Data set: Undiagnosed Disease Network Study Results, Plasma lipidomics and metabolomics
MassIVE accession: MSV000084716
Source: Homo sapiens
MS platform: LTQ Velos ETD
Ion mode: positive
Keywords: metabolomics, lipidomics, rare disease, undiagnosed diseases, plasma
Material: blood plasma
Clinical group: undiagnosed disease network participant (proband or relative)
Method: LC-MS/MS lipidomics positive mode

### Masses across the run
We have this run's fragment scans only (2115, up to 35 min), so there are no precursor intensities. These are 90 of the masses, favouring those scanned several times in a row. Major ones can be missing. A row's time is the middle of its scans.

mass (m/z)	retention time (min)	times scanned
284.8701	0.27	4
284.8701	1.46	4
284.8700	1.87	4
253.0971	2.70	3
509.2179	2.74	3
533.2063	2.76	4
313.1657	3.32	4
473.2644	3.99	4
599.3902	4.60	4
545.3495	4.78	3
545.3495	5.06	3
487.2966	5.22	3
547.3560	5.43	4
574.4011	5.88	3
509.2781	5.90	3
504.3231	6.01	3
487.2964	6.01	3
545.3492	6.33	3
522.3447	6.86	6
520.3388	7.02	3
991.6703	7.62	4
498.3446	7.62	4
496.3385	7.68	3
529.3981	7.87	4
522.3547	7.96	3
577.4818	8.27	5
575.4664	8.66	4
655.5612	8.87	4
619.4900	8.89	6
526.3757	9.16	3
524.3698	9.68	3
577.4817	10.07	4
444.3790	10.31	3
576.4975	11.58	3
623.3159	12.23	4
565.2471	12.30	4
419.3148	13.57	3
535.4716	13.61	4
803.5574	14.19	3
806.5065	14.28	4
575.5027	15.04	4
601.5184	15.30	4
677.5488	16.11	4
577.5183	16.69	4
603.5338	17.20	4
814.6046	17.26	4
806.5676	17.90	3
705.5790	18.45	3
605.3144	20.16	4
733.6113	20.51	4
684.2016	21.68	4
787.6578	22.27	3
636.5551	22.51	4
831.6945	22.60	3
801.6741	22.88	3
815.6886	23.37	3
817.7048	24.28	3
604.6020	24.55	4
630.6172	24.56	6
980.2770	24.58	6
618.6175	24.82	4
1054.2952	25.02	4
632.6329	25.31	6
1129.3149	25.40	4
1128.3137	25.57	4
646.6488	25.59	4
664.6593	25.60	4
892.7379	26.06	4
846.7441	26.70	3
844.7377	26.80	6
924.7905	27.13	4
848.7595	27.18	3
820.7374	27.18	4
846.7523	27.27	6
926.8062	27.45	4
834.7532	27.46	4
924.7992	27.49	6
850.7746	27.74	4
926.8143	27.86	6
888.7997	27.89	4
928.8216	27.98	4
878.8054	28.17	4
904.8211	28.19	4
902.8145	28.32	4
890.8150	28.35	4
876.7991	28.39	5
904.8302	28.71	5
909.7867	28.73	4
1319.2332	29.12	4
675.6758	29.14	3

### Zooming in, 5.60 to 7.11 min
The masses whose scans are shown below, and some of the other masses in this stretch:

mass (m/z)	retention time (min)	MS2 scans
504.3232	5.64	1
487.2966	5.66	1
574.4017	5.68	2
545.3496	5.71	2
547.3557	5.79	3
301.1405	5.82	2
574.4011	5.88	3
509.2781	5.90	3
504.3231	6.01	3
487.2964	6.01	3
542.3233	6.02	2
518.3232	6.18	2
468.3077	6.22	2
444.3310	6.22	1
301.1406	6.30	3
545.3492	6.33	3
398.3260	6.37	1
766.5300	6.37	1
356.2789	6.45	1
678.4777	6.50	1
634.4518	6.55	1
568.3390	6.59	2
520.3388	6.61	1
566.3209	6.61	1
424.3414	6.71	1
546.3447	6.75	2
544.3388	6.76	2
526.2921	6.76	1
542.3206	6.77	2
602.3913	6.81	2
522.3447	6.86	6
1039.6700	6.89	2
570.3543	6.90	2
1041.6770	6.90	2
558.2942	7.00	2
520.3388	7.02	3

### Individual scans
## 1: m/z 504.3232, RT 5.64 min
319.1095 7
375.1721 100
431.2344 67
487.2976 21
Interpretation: Best ion formula, uncertain: C29H47NO4P+. (p = 0.59).
Annotated peaks:
m/z 487.2976 C29H44O4P+ (NH3 lost)
m/z 431.2344 C25H36O4P+ (C4H11N lost)
m/z 375.1721 C21H28O4P+
m/z 319.1095 C17H20O4P+
Chance of each structure for C29H43O4P [M+NH4]+:
CC(C)(C)c1cc2c(c(C(C)(C)C)c1)OP(=O)(O)Oc1c(cc(C(C)(C)C)cc1C(C)(C)C)C2 47%
other 53%

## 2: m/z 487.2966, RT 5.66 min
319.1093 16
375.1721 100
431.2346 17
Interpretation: [M+H]+ of C29H43O4P; best candidate, uncertain: CC(C)(C)c1cc2c(c(C(C)(C)C)c1)OP(=O)(O)Oc1c(cc(C(C)(C)C)cc1C(C)(C)C)C2. (p = 0.53). Likely class: Organic phosphoric acids and derivatives.
Annotated peaks:
m/z 431.2346 C25H36O4P+ (C4H8 lost)
m/z 375.1721 C21H28O4P+
m/z 319.1093 C17H20O4P+
Chance of each structure for C29H43O4P [M+H]+:
CC(C)(C)c1cc2c(c(C(C)(C)C)c1)OP(=O)(O)Oc1c(cc(C(C)(C)C)cc1C(C)(C)C)C2 53%
CC(C)(C)c1ccc2c(C(C)(C)C)c1Cc1c(C(C)(C)C)ccc(c1C(C)(C)C)OP(=O)(O)O2 4%
COP1(=O)Oc2c(cc(C(C)(C)C)cc2C(C)(C)C)-c2cc(C(C)(C)C)cc(C(C)(C)C)c2O1 4%
CC(C)(C)c1cc2c(c(C(C)(C)C)c1)Cc1c(cc(C(C)(C)C)cc1C(C)(C)C)OP(=O)(O)O2 4%
other 35%

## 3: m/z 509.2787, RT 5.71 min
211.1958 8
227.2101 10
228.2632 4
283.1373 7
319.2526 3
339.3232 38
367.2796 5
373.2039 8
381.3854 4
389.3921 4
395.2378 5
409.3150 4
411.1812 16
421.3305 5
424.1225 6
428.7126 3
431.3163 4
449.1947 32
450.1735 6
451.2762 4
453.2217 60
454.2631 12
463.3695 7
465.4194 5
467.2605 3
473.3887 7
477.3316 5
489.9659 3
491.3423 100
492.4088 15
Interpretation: The ion is C29H43NaO4P+. This ion alone may not settle the call. Some main peaks are unassigned, so the spectrum may be mixed.

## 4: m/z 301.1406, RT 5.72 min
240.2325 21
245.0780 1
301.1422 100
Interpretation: Best ion formula, uncertain: C16H22NaO4+. This scan alone may not settle the call.

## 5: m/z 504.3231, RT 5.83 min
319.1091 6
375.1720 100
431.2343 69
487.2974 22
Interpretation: Best ion formula, uncertain: C29H47NO4P+. (p = 0.59).
Annotated peaks:
m/z 487.2974 C29H44O4P+ (NH3 lost)
m/z 431.2343 C25H36O4P+ (C4H11N lost)
m/z 375.1720 C21H28O4P+
m/z 319.1091 C17H20O4P+
Chance of each structure for C29H43O4P [M+NH4]+:
CC(C)(C)c1cc2c(c(C(C)(C)C)c1)OP(=O)(O)Oc1c(cc(C(C)(C)C)cc1C(C)(C)C)C2 47%
other 53%

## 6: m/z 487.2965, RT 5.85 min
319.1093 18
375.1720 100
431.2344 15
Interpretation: [M+H]+ of C29H43O4P; best candidate, uncertain: CC(C)(C)c1cc2c(c(C(C)(C)C)c1)OP(=O)(O)Oc1c(cc(C(C)(C)C)cc1C(C)(C)C)C2. (p = 0.53). Likely class: Organic phosphoric acids and derivatives.
Annotated peaks:
m/z 431.2344 C25H36O4P+ (C4H8 lost)
m/z 375.1720 C21H28O4P+
m/z 319.1093 C17H20O4P+
Chance of each structure for C29H43O4P [M+H]+:
CC(C)(C)c1cc2c(c(C(C)(C)C)c1)OP(=O)(O)Oc1c(cc(C(C)(C)C)cc1C(C)(C)C)C2 53%
CC(C)(C)c1ccc2c(C(C)(C)C)c1Cc1c(C(C)(C)C)ccc(c1C(C)(C)C)OP(=O)(O)O2 4%
COP1(=O)Oc2c(cc(C(C)(C)C)cc2C(C)(C)C)-c2cc(C(C)(C)C)cc(C(C)(C)C)c2O1 4%
CC(C)(C)c1cc2c(c(C(C)(C)C)c1)Cc1c(cc(C(C)(C)C)cc1C(C)(C)C)OP(=O)(O)O2 4%
other 35%

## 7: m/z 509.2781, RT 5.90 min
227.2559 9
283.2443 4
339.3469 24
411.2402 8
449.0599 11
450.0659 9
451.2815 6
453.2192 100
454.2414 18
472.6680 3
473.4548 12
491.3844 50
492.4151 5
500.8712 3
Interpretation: The ion is C29H43NaO4P+. This ion alone may not settle the call.

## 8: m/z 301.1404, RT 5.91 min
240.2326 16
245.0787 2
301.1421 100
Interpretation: Best ion formula, uncertain: C16H22NaO4+. This scan alone may not settle the call.

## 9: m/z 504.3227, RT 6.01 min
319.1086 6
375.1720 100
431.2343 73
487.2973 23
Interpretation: Comes out with scan 6, and together they fit one molecule, C29H43O4P, as [M+H]+ there and [M+NH4]+ here. So this ion is probably C29H47NO4P+.
Annotated peaks:
m/z 487.2973 C29H44O4P+ (NH3 lost)
m/z 431.2343 C25H36O4P+ (C4H11N lost)
m/z 375.1720 C21H28O4P+
m/z 319.1086 C17H20O4P+
Chance of each structure for C29H43O4P [M+NH4]+:
CC(C)(C)c1cc2c(c(C(C)(C)C)c1)OP(=O)(O)Oc1c(cc(C(C)(C)C)cc1C(C)(C)C)C2 47%
other 53%

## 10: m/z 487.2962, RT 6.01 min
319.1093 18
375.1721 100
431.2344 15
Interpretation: [M+H]+ of C29H43O4P; best candidate, uncertain: CC(C)(C)c1cc2c(c(C(C)(C)C)c1)OP(=O)(O)Oc1c(cc(C(C)(C)C)cc1C(C)(C)C)C2. (p = 0.54). Likely class: Organic phosphoric acids and derivatives.
Annotated peaks:
m/z 431.2344 C25H36O4P+ (C4H8 lost)
m/z 375.1721 C21H28O4P+
m/z 319.1093 C17H20O4P+
Chance of each structure for C29H43O4P [M+H]+:
CC(C)(C)c1cc2c(c(C(C)(C)C)c1)OP(=O)(O)Oc1c(cc(C(C)(C)C)cc1C(C)(C)C)C2 54%
CC(C)(C)c1ccc2c(C(C)(C)C)c1Cc1c(C(C)(C)C)ccc(c1C(C)(C)C)OP(=O)(O)O2 4%
COP1(=O)Oc2c(cc(C(C)(C)C)cc2C(C)(C)C)-c2cc(C(C)(C)C)cc(C(C)(C)C)c2O1 4%
CC(C)(C)c1cc2c(c(C(C)(C)C)c1)Cc1c(cc(C(C)(C)C)cc1C(C)(C)C)OP(=O)(O)O2 4%
other 34%

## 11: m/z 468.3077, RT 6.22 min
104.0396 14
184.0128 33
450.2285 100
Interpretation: Best ion formula, uncertain: C22H47NO7P+. Some main peaks are unassigned, so the spectrum may be mixed.

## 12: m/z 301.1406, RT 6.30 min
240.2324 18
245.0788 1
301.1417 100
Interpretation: The ion is C16H22NaO4+. This ion alone may not settle the call.

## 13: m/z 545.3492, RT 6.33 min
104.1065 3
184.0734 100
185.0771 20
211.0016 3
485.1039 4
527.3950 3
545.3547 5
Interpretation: Best ion formula, uncertain: C31H50N2O4P+. This ion alone may not settle the call. (p = 0.53).
Annotated peaks:
m/z 545.3547 C31H50N2O4P+ precursor
m/z 184.0734 C5H15NO4P+

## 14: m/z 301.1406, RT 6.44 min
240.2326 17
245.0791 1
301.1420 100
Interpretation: The ion is C16H22NaO4+. This ion alone may not settle the call.

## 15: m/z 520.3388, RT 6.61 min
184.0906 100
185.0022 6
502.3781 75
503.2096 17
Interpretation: The ion is C26H51NO7P+. This scan alone may not settle the call. Some main peaks are unassigned, so the spectrum may be mixed.

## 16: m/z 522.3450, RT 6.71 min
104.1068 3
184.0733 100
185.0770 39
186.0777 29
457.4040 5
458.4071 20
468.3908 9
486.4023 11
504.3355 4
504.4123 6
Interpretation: Tentatively the lipid LPC 18:2 (C26H50NO7P, [M+H]+). The selected precursor is its M+2 isotope peak. (p = 0.59)

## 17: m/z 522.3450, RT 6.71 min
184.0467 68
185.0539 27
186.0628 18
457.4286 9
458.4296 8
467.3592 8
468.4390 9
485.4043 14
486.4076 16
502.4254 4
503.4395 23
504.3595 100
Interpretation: Best ion formula, uncertain: C26H51NO7P+. The selected precursor is its M+2 isotope peak.

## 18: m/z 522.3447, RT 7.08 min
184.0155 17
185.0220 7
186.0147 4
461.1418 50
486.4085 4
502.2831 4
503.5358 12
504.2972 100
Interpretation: Best ion formula, uncertain: C26H51NO7P+. The selected precursor is its M+2 isotope peak.

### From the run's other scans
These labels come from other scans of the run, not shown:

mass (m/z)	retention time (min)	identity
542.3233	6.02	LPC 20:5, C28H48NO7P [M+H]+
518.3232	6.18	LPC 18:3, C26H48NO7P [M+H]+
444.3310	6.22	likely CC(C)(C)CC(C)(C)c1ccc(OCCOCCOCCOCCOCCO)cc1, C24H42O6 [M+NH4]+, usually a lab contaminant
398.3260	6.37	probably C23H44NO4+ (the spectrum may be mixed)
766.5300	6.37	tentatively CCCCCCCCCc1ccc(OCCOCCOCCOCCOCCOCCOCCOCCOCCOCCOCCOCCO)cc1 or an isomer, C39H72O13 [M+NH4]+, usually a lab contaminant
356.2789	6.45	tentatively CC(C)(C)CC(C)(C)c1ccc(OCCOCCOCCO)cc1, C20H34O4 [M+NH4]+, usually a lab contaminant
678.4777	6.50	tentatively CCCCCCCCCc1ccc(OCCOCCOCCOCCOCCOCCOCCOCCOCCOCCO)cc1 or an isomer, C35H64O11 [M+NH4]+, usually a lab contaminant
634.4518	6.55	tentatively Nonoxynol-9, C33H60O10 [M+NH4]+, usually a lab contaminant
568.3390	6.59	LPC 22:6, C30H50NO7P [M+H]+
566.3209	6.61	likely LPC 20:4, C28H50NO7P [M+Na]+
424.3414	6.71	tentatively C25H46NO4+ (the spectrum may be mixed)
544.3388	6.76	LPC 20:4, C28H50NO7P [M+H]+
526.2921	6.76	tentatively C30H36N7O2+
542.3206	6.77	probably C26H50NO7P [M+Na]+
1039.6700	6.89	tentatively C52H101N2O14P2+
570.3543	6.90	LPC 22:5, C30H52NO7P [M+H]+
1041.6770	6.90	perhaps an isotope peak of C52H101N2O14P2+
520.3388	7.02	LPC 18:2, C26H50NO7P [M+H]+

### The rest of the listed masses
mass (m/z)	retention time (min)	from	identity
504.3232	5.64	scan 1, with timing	probably [M+NH4]+ of the molecule that gives 487.2966 (C29H43O4P), usually a lab contaminant
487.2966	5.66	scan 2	tentatively CC(C)(C)c1cc2c(c(C(C)(C)C)c1)OP(=O)(O)Oc1c(cc(C(C)(C)C)cc1C(C)(C)C)C2, C29H43O4P [M+H]+, usually a lab contaminant
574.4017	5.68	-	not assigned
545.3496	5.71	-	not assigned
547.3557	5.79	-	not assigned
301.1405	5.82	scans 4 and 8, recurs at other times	tentatively C16H22NaO4+ (perhaps background, or a peak's tail)
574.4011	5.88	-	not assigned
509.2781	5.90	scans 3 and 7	probably C29H43NaO4P+ (the spectrum may be mixed)
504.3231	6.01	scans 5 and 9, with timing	probably [M+NH4]+ of the molecule that gives 487.2964 (C29H43O4P), usually a lab contaminant
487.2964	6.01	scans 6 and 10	tentatively CC(C)(C)c1cc2c(c(C(C)(C)C)c1)OP(=O)(O)Oc1c(cc(C(C)(C)C)cc1C(C)(C)C)C2, C29H43O4P [M+H]+, usually a lab contaminant
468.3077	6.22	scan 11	tentatively C22H47NO7P+ (the spectrum may be mixed)
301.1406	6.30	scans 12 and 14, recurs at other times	probably C16H22NaO4+ (perhaps background, or a peak's tail)
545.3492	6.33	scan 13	tentatively C31H50N2O4P+
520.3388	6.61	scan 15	probably C26H51NO7P+ (the spectrum may be mixed)
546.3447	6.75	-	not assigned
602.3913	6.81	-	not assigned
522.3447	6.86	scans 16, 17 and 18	perhaps an isotope peak of C26H51NO7P+
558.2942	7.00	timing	probably [M+K]+ of the molecule that gives 520.3388 (LPC 18:2)

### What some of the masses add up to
- At 5.66 min, 2 masses probably come from one molecule, tentatively CC(C)(C)c1cc2c(c(C(C)(C)C)c1)OP(=O)(O)Oc1c(cc(C(C)(C)C)cc1C(C)(C)C)C2 (C29H43O4P), usually a lab contaminant: 487.2966 [M+H]+ and 504.3232 [M+NH4]+.
- At 6.01 min, 2 masses probably come from one molecule, tentatively CC(C)(C)c1cc2c(c(C(C)(C)C)c1)OP(=O)(O)Oc1c(cc(C(C)(C)C)cc1C(C)(C)C)C2 (C29H43O4P), usually a lab contaminant: 487.2964 [M+H]+ and 504.3231 [M+NH4]+.
- At 7.02 min, 2 masses probably come from one molecule, LPC 18:2 (C26H50NO7P): 520.3388 [M+H]+ and 558.2942 [M+K]+.